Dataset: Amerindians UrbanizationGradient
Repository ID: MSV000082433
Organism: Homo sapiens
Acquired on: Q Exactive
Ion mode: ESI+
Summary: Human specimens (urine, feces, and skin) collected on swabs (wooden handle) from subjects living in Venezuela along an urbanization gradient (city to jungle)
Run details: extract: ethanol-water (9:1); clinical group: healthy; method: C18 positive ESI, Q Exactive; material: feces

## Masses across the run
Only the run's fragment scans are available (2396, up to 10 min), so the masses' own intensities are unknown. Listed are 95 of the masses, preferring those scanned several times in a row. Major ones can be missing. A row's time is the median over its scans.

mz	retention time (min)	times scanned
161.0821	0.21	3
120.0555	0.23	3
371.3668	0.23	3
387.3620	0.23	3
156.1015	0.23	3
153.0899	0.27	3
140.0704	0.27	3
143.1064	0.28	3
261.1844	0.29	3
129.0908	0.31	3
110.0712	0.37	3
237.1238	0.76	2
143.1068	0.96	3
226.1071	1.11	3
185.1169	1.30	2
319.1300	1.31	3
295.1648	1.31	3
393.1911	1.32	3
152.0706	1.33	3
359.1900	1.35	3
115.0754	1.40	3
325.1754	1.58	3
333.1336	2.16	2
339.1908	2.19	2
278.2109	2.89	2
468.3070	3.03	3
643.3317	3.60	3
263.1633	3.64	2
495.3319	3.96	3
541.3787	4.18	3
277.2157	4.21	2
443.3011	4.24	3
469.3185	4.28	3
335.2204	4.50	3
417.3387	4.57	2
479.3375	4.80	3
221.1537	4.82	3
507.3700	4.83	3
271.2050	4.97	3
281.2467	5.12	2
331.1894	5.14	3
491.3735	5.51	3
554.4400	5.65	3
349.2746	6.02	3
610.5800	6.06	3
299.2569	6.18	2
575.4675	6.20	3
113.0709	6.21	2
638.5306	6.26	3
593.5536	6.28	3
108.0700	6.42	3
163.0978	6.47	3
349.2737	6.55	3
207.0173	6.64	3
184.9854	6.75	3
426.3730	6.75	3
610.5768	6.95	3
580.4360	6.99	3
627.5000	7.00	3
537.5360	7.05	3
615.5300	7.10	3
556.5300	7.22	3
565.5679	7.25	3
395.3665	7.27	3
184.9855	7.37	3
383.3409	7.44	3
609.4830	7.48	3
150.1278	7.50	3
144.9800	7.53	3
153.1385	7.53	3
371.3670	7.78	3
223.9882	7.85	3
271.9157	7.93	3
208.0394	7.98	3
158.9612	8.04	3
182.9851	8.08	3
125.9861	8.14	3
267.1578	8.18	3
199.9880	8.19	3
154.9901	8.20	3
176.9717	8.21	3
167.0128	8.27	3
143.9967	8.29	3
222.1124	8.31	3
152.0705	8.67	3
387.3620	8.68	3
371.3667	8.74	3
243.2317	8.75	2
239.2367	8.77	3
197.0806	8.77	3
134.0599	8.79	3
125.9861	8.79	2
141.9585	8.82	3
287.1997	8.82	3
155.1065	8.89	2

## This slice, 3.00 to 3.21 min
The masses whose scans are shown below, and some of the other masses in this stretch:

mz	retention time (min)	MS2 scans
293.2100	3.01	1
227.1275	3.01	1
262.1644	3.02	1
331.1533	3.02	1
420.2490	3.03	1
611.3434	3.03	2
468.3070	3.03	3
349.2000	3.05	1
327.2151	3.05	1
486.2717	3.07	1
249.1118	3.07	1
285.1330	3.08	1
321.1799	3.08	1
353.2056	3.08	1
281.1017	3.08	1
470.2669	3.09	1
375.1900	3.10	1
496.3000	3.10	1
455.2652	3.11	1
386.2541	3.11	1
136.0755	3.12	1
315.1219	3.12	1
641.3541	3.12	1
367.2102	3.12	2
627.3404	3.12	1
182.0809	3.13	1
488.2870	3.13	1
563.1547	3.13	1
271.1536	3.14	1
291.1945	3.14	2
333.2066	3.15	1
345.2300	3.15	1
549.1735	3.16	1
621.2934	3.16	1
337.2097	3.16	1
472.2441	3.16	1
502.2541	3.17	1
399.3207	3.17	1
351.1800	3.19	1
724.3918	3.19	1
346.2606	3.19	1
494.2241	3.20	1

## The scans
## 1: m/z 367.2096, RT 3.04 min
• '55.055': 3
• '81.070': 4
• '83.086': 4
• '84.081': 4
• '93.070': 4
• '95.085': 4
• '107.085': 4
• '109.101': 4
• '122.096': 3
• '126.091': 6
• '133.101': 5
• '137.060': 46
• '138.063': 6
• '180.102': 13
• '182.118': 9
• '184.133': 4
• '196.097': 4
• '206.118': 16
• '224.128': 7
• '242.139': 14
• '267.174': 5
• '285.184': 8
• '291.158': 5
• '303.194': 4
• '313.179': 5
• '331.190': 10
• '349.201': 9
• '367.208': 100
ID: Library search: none. Formula: undetermined. Neutral losses: H2O to 349.201, 2 H2O to 331.190, 3 H2O to 313.179. Small ions: 133.101 C10H13+, 122.096 C8H12N+, 109.101 C8H13+, 107.085 C8H11+, 95.085 C7H11+, 93.070 C7H9+, 84.081 C5H10N+, 83.086 C6H11+, 81.070 C6H9+, 55.055 C4H7+.

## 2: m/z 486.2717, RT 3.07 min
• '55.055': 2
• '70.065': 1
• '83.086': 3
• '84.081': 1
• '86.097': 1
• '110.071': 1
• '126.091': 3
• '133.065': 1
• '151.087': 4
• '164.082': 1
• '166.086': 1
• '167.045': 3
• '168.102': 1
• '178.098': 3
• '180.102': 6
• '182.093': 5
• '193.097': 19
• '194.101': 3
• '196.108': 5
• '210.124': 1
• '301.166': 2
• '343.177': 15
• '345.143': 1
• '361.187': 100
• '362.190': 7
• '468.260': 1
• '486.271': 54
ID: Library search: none. Formula: undetermined.

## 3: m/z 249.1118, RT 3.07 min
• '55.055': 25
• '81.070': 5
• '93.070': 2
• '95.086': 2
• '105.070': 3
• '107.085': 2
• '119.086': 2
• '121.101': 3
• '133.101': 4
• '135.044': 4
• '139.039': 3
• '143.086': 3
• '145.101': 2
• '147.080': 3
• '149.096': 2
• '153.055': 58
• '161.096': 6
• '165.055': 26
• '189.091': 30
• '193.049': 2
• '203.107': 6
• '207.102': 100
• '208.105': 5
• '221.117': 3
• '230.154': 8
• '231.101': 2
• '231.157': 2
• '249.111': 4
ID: Composition C14H17O4+; not identified further.
Peak formulas, by exact mass:
m/z 249.111 precursor
m/z 207.102 C12H15O3+ (loss of C2H2O)
m/z 203.107 C13H15O2+ (loss of CH2O2)
m/z 189.091 C12H13O2+ (loss of C2H4O2)
m/z 165.055 C9H9O3+ (loss of C5H8O)
m/z 161.096 C11H13O+ (loss of C3H4O3)
m/z 153.055 C8H9O3+ (loss of C6H8O)
m/z 81.070 C6H9+ (loss of C8H8O4)
m/z 55.055 C4H7+ (loss of C10H10O4)

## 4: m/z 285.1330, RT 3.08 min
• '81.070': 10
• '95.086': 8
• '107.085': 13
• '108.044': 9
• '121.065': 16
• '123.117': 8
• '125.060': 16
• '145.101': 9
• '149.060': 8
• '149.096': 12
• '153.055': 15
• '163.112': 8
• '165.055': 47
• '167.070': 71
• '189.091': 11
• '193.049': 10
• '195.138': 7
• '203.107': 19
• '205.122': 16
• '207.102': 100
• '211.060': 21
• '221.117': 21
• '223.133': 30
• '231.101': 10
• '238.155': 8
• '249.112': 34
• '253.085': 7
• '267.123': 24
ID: C14H21O6+; most likely C14H20O6 as [M+H]+. No structure assigned.
Chance of each structure for C14H20O6 [M+H]+:
Cc1c(CCCC(C)O)oc(CCC(=O)O)c1C(=O)O (21%)
other (79%)
Peak formulas, by exact mass:
m/z 267.123 C14H19O5+ (loss of H2O)
m/z 249.112 C14H17O4+ (loss of 2 H2O)
m/z 231.101 C14H15O3+ (loss of 3 H2O)
m/z 223.133 C13H19O3+ (loss of CH2O3)
m/z 221.117 C13H17O3+ (loss of CH2O2 + H2O)
m/z 211.060 C10H11O5+ (loss of C4H10O)
m/z 207.102 C12H15O3+ (loss of C2H6O3)
m/z 205.122 C13H17O2+ (loss of CH4O4)
m/z 203.107 C13H15O2+
m/z 195.138 C12H19O2+ (loss of C2H2O4)
m/z 189.091 C12H13O2+
m/z 167.070 C9H11O3+ (loss of C5H10O3)
m/z 165.055 C9H9O3+ (loss of C5H12O3)
m/z 163.112 C11H15O+ (loss of C3H6O5)
m/z 153.055 C8H9O3+ (loss of C6H12O3)
m/z 149.096 C10H13O+ (loss of C4H8O5)
m/z 149.060 C9H9O2+ (loss of C5H12O4)
m/z 145.101 C11H13+ (loss of C3H8O6)
m/z 125.060 C7H9O2+ (loss of C7H12O4)
m/z 123.117 C9H15+ (loss of C5H6O6)
m/z 121.065 C8H9O+ (loss of C6H12O5)
m/z 107.085 C8H11+ (loss of C6H10O6)
m/z 95.086 C7H11+ (loss of C7H10O6)
m/z 81.070 C6H9+

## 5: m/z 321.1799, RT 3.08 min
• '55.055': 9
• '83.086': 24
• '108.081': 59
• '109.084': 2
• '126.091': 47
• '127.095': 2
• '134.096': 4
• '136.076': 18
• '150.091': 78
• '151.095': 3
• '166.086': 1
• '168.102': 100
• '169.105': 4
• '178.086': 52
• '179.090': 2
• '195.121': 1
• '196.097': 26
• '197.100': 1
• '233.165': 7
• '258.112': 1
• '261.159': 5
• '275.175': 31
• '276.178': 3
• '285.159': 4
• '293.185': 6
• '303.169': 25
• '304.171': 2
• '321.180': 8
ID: Composition C17H25N2O4+; not identified further.
Peak formulas, by exact mass:
m/z 321.180 precursor
m/z 303.169 C17H23N2O3+ (loss of H2O)
m/z 293.185 C16H25N2O3+ (loss of CO)
m/z 275.175 C16H23N2O2+ (loss of CH2O2)
m/z 261.159 C15H21N2O2+ (loss of C2H4O2)
m/z 233.165 C14H21N2O+ (loss of C3H4O3)
m/z 196.097 C10H14NO3+ (loss of C7H11NO)
m/z 178.086 C10H12NO2+ (loss of C7H13NO2)
m/z 168.102 C9H14NO2+ (loss of C8H11NO2)
m/z 150.091 C9H12NO+ (loss of C8H13NO3)
m/z 136.076 C8H10NO+ (loss of C9H15NO3)
m/z 134.096 C9H12N+ (loss of C8H13NO4)
m/z 126.091 C7H12NO+ (loss of C10H13NO3)
m/z 108.081 C7H10N+
m/z 83.086 C6H11+
m/z 55.055 C4H7+

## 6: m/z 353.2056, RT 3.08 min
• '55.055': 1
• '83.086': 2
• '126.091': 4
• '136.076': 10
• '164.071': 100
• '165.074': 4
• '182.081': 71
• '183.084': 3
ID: Ion formula probably C18H29N2O5+.
Peak formulas, by exact mass:
m/z 182.081 C9H12NO3+ (loss of C9H17NO2)
m/z 164.071 C9H10NO2+ (loss of C9H19NO3)
m/z 136.076 C8H10NO+

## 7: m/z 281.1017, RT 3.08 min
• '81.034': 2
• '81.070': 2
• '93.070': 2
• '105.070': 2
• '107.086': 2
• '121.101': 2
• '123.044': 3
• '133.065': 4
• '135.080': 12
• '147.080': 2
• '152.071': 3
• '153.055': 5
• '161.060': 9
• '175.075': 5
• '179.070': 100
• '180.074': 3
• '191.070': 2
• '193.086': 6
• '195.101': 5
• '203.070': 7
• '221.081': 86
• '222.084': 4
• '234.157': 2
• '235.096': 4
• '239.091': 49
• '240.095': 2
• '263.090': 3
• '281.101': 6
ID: C14H17O6+; most likely C14H16O6 as [M+H]+. No structure assigned.
Peak formulas, by exact mass:
m/z 281.101 precursor
m/z 239.091 C12H15O5+ (loss of C2H2O)
m/z 221.081 C12H13O4+ (loss of C2H4O2)
m/z 203.070 C12H11O3+ (loss of C2H6O3)
m/z 195.101 C11H15O3+ (loss of C3H2O3)
m/z 193.086 C11H13O3+ (loss of C3H4O3)
m/z 179.070 C10H11O3+ (loss of C4H6O3)
m/z 175.075 C11H11O2+ (loss of C3H6O4)
m/z 161.060 C10H9O2+ (loss of C4H8O4)
m/z 153.055 C8H9O3+ (loss of C6H8O3)
m/z 135.080 C9H11O+ (loss of C5H6O5)
m/z 133.065 C9H9O+ (loss of C5H8O5)

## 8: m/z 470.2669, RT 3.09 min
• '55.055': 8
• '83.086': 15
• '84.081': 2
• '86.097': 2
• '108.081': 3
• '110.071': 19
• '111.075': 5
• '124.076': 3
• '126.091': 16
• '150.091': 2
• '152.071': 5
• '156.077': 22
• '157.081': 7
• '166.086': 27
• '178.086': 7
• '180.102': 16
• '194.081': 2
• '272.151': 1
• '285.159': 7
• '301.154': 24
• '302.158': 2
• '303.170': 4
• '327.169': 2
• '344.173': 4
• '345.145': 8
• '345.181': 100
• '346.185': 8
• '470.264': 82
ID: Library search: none. Formula: undetermined. Small ions: 83.086 C6H11+, 55.055 C4H7+.

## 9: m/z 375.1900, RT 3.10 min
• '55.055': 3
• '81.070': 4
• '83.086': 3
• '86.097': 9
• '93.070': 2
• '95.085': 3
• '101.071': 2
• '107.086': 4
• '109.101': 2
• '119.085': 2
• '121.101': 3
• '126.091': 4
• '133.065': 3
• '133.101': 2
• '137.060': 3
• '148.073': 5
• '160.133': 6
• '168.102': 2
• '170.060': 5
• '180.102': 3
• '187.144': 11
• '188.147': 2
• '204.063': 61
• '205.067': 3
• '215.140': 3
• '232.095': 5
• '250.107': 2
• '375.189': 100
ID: Ion formula probably C18H28N2NaO5+. This ion alone may not settle the call.
Peak formulas, by exact mass:
m/z 375.189 precursor
m/z 204.063 C9H11NNaO3+ (loss of C9H17NO2)
m/z 187.144 C9H19N2O2+ (loss of C9H9NaO3)
m/z 180.102 C10H14NO2+ (loss of C8H14NNaO3)
m/z 170.060 C11H8NO+
m/z 160.133 C8H18NO2+
m/z 148.073 C7H11NNaO+
m/z 137.060 C8H9O2+
m/z 133.065 C9H9O+
m/z 126.091 C7H12NO+
m/z 107.086 C8H11+
m/z 95.085 C7H11+
m/z 86.097 C5H12N+
m/z 83.086 C6H11+
m/z 81.070 C6H9+
m/z 55.055 C4H7+

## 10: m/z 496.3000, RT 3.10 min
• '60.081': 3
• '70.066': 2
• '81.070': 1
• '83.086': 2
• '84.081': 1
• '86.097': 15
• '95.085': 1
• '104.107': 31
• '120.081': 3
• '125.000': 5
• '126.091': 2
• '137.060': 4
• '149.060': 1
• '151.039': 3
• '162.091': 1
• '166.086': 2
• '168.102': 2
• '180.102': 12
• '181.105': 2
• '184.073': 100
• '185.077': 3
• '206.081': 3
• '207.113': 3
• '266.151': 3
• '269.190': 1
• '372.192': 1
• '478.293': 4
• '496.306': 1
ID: [M+H]+ of PC 15:0, C23H46NO8P.
Peak formulas, by exact mass:
m/z 496.306 precursor
m/z 184.073 C5H15NO4P+
m/z 180.102 C10H14NO2+
m/z 137.060 C8H9O2+
m/z 125.000 C2H6O4P+
m/z 104.107 C5H14NO+
m/z 86.097 C5H12N+

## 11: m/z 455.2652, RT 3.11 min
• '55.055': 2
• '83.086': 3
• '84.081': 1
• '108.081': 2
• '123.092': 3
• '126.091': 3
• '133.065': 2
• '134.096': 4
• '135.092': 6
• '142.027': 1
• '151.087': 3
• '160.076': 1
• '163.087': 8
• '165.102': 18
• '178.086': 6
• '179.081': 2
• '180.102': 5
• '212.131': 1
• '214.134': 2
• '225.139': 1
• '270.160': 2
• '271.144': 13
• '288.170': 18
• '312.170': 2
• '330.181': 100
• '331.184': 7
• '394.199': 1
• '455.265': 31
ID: Composition C25H35N4O4+; not identified further.
Peak formulas, by exact mass:
m/z 455.265 precursor
m/z 330.181 C18H24N3O3+ (loss of C7H11NO)
m/z 288.170 C16H22N3O2+ (loss of C9H13NO2)
m/z 271.144 C16H19N2O2+ (loss of C9H16N2O2)
m/z 180.102 C10H14NO2+
m/z 178.086 C10H12NO2+
m/z 165.102 C9H13N2O+
m/z 163.087 C9H11N2O+
m/z 135.092 C8H11N2+

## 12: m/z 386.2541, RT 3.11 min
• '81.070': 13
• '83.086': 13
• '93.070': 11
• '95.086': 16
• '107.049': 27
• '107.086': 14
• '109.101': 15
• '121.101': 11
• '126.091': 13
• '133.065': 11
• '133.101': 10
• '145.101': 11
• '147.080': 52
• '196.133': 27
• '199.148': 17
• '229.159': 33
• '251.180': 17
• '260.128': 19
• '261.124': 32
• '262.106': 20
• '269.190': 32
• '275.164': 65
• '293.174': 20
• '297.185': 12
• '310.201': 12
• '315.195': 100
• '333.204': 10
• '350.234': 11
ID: C20H36NO6+; most likely C20H35NO6 as [M+H]+. No structure assigned. Likely class: Fatty Acyls. This scan alone may not settle the call.
Peak formulas, by exact mass:
m/z 350.234 C20H32NO4+ (loss of 2 H2O)
m/z 333.204 C20H29O4+ (loss of 2 H2O + NH3)
m/z 315.195 C20H27O3+
m/z 310.201 C17H28NO4+ (loss of C3H8O2)
m/z 297.185 C20H25O2+
m/z 293.174 C17H25O4+
m/z 275.164 C17H23O3+
m/z 269.190 C19H25O+
m/z 251.180 C19H23+
m/z 199.148 C15H19+
m/z 196.133 C11H18NO2+ (loss of C9H18O4)
m/z 147.080 C10H11O+
m/z 145.101 C11H13+
m/z 133.101 C10H13+
m/z 133.065 C9H9O+
m/z 126.091 C7H12NO+
m/z 109.101 C8H13+
m/z 107.086 C8H11+
m/z 107.049 C7H7O+
m/z 95.086 C7H11+
m/z 93.070 C7H9+
m/z 83.086 C6H11+
m/z 81.070 C6H9+

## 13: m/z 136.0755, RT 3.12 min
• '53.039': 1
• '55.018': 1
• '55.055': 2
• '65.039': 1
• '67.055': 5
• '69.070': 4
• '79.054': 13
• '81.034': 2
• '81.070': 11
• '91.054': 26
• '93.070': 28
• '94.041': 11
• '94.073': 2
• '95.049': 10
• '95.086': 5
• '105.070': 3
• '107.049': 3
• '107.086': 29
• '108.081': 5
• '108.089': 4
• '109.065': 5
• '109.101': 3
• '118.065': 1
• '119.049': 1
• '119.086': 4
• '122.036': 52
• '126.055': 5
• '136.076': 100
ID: Composition C8H10NO+; not identified further.
Peak formulas, by exact mass:
m/z 136.076 precursor
m/z 109.065 C7H9O+ (loss of HCN)
m/z 108.081 C7H10N+ (loss of CO)
m/z 107.049 C7H7O+ (loss of CH3N)
m/z 95.049 C6H7O+ (loss of C2H3N)
m/z 94.041 C6H6O+•
m/z 93.070 C7H9+ (loss of HNCO)
m/z 91.054 C7H7+ (loss of CH3NO)
m/z 81.070 C6H9+ (loss of C2HNO)
m/z 79.054 C6H7+ (loss of C2H3NO)
m/z 69.070 C5H9+ (loss of C3HNO)
m/z 67.055 C5H7+ (loss of C3H3NO)

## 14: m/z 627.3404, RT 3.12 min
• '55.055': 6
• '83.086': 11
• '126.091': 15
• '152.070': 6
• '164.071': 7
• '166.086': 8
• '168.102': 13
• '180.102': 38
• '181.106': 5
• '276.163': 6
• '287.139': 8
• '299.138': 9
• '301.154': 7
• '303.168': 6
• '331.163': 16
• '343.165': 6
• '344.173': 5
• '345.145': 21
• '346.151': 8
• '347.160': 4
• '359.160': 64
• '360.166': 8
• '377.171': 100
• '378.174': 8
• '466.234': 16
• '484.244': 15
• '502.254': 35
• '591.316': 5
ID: C33H47N4O8+; most likely C33H46N4O8 as [M+H]+. No structure assigned. Likely class: Tetrapyrroles and derivatives.
Peak formulas, by exact mass:
m/z 591.316 C33H43N4O6+ (loss of 2 H2O)
m/z 502.254 C26H36N3O7+ (loss of C7H11NO)
m/z 484.244 C26H34N3O6+ (loss of C7H13NO2)
m/z 466.234 C26H32N3O5+ (loss of C7H15NO3)
m/z 377.171 C19H25N2O6+
m/z 359.160 C19H23N2O5+
m/z 347.160 C18H23N2O5+
m/z 346.151 C15H24NO8+
m/z 345.145 C18H21N2O5+
m/z 343.165 C19H23N2O4+
m/z 301.154 C17H21N2O3+
m/z 299.138 C17H19N2O3+
m/z 287.139 C16H19N2O3+
m/z 180.102 C10H14NO2+
m/z 168.102 C9H14NO2+
m/z 166.086 C9H12NO2+
m/z 164.071 C9H10NO2+
m/z 152.070 C8H10NO2+
m/z 126.091 C7H12NO+
m/z 83.086 C6H11+
m/z 55.055 C4H7+

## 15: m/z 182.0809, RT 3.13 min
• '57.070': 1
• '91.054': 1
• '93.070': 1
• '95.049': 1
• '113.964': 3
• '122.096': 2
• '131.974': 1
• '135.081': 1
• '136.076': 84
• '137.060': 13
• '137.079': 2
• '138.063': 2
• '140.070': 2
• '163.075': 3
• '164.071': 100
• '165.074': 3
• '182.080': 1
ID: Composition C9H12NO3+; not identified further.
Peak formulas, by exact mass:
m/z 182.080 precursor
m/z 164.071 C9H10NO2+ (loss of H2O)
m/z 137.060 C8H9O2+ (loss of CH3NO)
m/z 136.076 C8H10NO+ (loss of CH2O2)

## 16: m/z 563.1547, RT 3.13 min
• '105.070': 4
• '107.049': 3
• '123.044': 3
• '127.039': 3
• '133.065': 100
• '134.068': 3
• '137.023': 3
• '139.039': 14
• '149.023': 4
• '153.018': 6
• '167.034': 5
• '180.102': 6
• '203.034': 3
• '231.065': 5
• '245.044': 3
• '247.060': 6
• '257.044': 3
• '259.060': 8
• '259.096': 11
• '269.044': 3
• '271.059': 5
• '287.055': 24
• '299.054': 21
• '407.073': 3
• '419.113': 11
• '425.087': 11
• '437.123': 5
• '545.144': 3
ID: C30H27O11+; most likely C30H26O11 as [M+H]+. No structure assigned. Likely class: Flavonoids.
Peak formulas, by exact mass:
m/z 437.123 C24H21O8+ (loss of C6H6O3)
m/z 425.087 C22H17O9+ (loss of C8H10O2)
m/z 419.113 C24H19O7+ (loss of C6H8O4)
m/z 299.054 C16H11O6+
m/z 287.055 C15H11O6+
m/z 271.059 C15H11O5+
m/z 259.096 C15H15O4+
m/z 259.060 C14H11O5+
m/z 247.060 C13H11O5+
m/z 231.065 C13H11O4+
m/z 167.034 C8H7O4+
m/z 153.018 C7H5O4+
m/z 149.023 C8H5O3+
m/z 139.039 C7H7O3+
m/z 133.065 C9H9O+
m/z 105.070 C8H9+

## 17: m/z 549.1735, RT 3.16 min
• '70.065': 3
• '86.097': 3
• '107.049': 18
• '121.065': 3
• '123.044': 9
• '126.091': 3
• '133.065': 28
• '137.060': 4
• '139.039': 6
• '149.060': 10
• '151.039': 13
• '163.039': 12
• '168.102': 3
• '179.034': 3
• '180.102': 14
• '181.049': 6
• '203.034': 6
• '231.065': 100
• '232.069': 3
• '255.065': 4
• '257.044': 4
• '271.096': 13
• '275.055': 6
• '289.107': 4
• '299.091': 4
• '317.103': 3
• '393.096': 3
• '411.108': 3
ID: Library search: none. Tentative formulas, best first: C30H29O10+, score 0.28.

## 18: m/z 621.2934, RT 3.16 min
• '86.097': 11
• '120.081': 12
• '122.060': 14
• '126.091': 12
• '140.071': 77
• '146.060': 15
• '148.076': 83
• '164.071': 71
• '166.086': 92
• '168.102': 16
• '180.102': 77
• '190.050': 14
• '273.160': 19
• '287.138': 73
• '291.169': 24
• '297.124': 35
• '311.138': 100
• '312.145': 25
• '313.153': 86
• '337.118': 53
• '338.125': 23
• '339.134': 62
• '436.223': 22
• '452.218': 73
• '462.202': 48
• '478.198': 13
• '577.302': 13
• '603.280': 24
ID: C33H41N4O8+; most likely C33H40N4O8 as [M+H]+. No structure assigned.
Peak formulas, by exact mass:
m/z 603.280 C33H39N4O7+ (loss of H2O)
m/z 577.302 C32H41N4O6+ (loss of CO2)
m/z 462.202 C26H28N3O5+ (loss of C7H13NO3)
m/z 452.218 C25H30N3O5+ (loss of C8H11NO3)
m/z 436.223 C25H30N3O4+ (loss of C8H11NO4)
m/z 339.134 C19H19N2O4+
m/z 338.125 C16H20NO7+
m/z 337.118 C19H17N2O4+
m/z 313.153 C18H21N2O3+
m/z 312.145 C15H22NO6+
m/z 311.138 C18H19N2O3+
m/z 297.124 C17H17N2O3+
m/z 291.169 C16H23N2O3+
m/z 287.138 C16H19N2O3+
m/z 273.160 C16H21N2O2+
m/z 190.050 C10H8NO3+
m/z 180.102 C10H14NO2+
m/z 168.102 C9H14NO2+
m/z 166.086 C9H12NO2+
m/z 164.071 C9H10NO2+
m/z 148.076 C9H10NO+
m/z 146.060 C9H8NO+
m/z 140.071 C7H10NO2+
m/z 126.091 C7H12NO+
m/z 122.060 C7H8NO+
m/z 120.081 C8H10N+
m/z 86.097 C5H12N+

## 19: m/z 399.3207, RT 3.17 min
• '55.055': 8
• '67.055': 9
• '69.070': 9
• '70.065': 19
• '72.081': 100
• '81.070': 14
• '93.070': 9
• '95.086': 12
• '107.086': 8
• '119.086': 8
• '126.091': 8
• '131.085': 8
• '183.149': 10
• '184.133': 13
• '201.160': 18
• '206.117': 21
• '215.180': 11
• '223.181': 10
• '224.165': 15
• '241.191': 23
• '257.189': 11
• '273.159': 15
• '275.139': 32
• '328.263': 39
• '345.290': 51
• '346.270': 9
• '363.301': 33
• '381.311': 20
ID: C22H43N2O4+; most likely C22H42N2O4 as [M+H]+. No structure assigned.
Peak formulas, by exact mass:
m/z 381.311 C22H41N2O3+ (loss of H2O)
m/z 363.301 C22H39N2O2+ (loss of 2 H2O)
m/z 345.290 C22H37N2O+ (loss of 3 H2O)
m/z 328.263 C22H34NO+
m/z 241.191 C13H25N2O2+ (loss of C9H18O2)
m/z 224.165 C13H22NO2+ (loss of C9H21NO2)
m/z 223.181 C13H23N2O+ (loss of C9H20O3)
m/z 215.180 C16H23+
m/z 206.117 C12H16NO2+
m/z 201.160 C10H21N2O2+ (loss of C12H22O2)
m/z 184.133 C10H18NO2+
m/z 183.149 C10H19N2O+
m/z 131.085 C10H11+
m/z 126.091 C7H12NO+
m/z 119.086 C9H11+
m/z 107.086 C8H11+
m/z 95.086 C7H11+
m/z 93.070 C7H9+
m/z 81.070 C6H9+
m/z 72.081 C4H10N+
m/z 70.065 C4H8N+
m/z 69.070 C5H9+
m/z 67.055 C5H7+
m/z 55.055 C4H7+

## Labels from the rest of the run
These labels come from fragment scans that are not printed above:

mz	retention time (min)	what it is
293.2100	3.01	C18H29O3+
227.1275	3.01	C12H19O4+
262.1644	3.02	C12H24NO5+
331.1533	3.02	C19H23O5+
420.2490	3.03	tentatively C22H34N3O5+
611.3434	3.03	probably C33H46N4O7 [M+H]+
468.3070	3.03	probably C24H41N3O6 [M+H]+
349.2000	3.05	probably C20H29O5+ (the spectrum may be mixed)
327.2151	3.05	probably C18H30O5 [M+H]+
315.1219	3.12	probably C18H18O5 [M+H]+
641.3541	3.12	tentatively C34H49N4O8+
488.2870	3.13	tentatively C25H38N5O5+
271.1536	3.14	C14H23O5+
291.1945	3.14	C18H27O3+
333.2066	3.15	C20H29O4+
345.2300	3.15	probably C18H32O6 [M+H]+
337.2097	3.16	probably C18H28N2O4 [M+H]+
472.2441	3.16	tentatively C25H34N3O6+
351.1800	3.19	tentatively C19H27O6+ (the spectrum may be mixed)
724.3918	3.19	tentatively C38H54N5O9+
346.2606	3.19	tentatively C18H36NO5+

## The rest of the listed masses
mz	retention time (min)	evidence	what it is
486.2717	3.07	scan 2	unlabelled
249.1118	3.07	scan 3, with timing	probably [M+H-2H2O]+ of the molecule that gives 285.1330 (C14H20O6)
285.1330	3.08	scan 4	probably C14H20O6 [M+H]+
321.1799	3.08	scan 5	C17H25N2O4+
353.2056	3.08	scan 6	tentatively C18H29N2O5+
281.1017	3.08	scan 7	probably C14H16O6 [M+H]+
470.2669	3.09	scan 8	unlabelled
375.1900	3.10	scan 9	tentatively C18H28N2NaO5+
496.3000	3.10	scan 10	PC 15:0, C23H46NO8P [M+H]+
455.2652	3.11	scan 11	C25H35N4O4+
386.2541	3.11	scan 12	probably C20H35NO6 [M+H]+
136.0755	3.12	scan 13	C8H10NO+
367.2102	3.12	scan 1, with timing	probably [M+Na]+ of the molecule that gives 345.2300 (C18H32O6)
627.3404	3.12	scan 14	probably C33H46N4O8 [M+H]+
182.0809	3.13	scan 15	C9H12NO3+
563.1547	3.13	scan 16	probably C30H26O11 [M+H]+
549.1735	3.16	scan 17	unlabelled
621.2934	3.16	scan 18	probably C33H40N4O8 [M+H]+
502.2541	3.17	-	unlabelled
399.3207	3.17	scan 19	probably C22H42N2O4 [M+H]+
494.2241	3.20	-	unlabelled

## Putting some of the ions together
- At 3.08 min, 2 masses probably come from one molecule, C14H20O6: 285.1330 [M+H]+ and 249.1118 [M+H-2H2O]+.
- At 3.15 min, 2 masses probably come from one molecule, C18H32O6: 345.2300 [M+H]+ and 367.2102 [M+Na]+.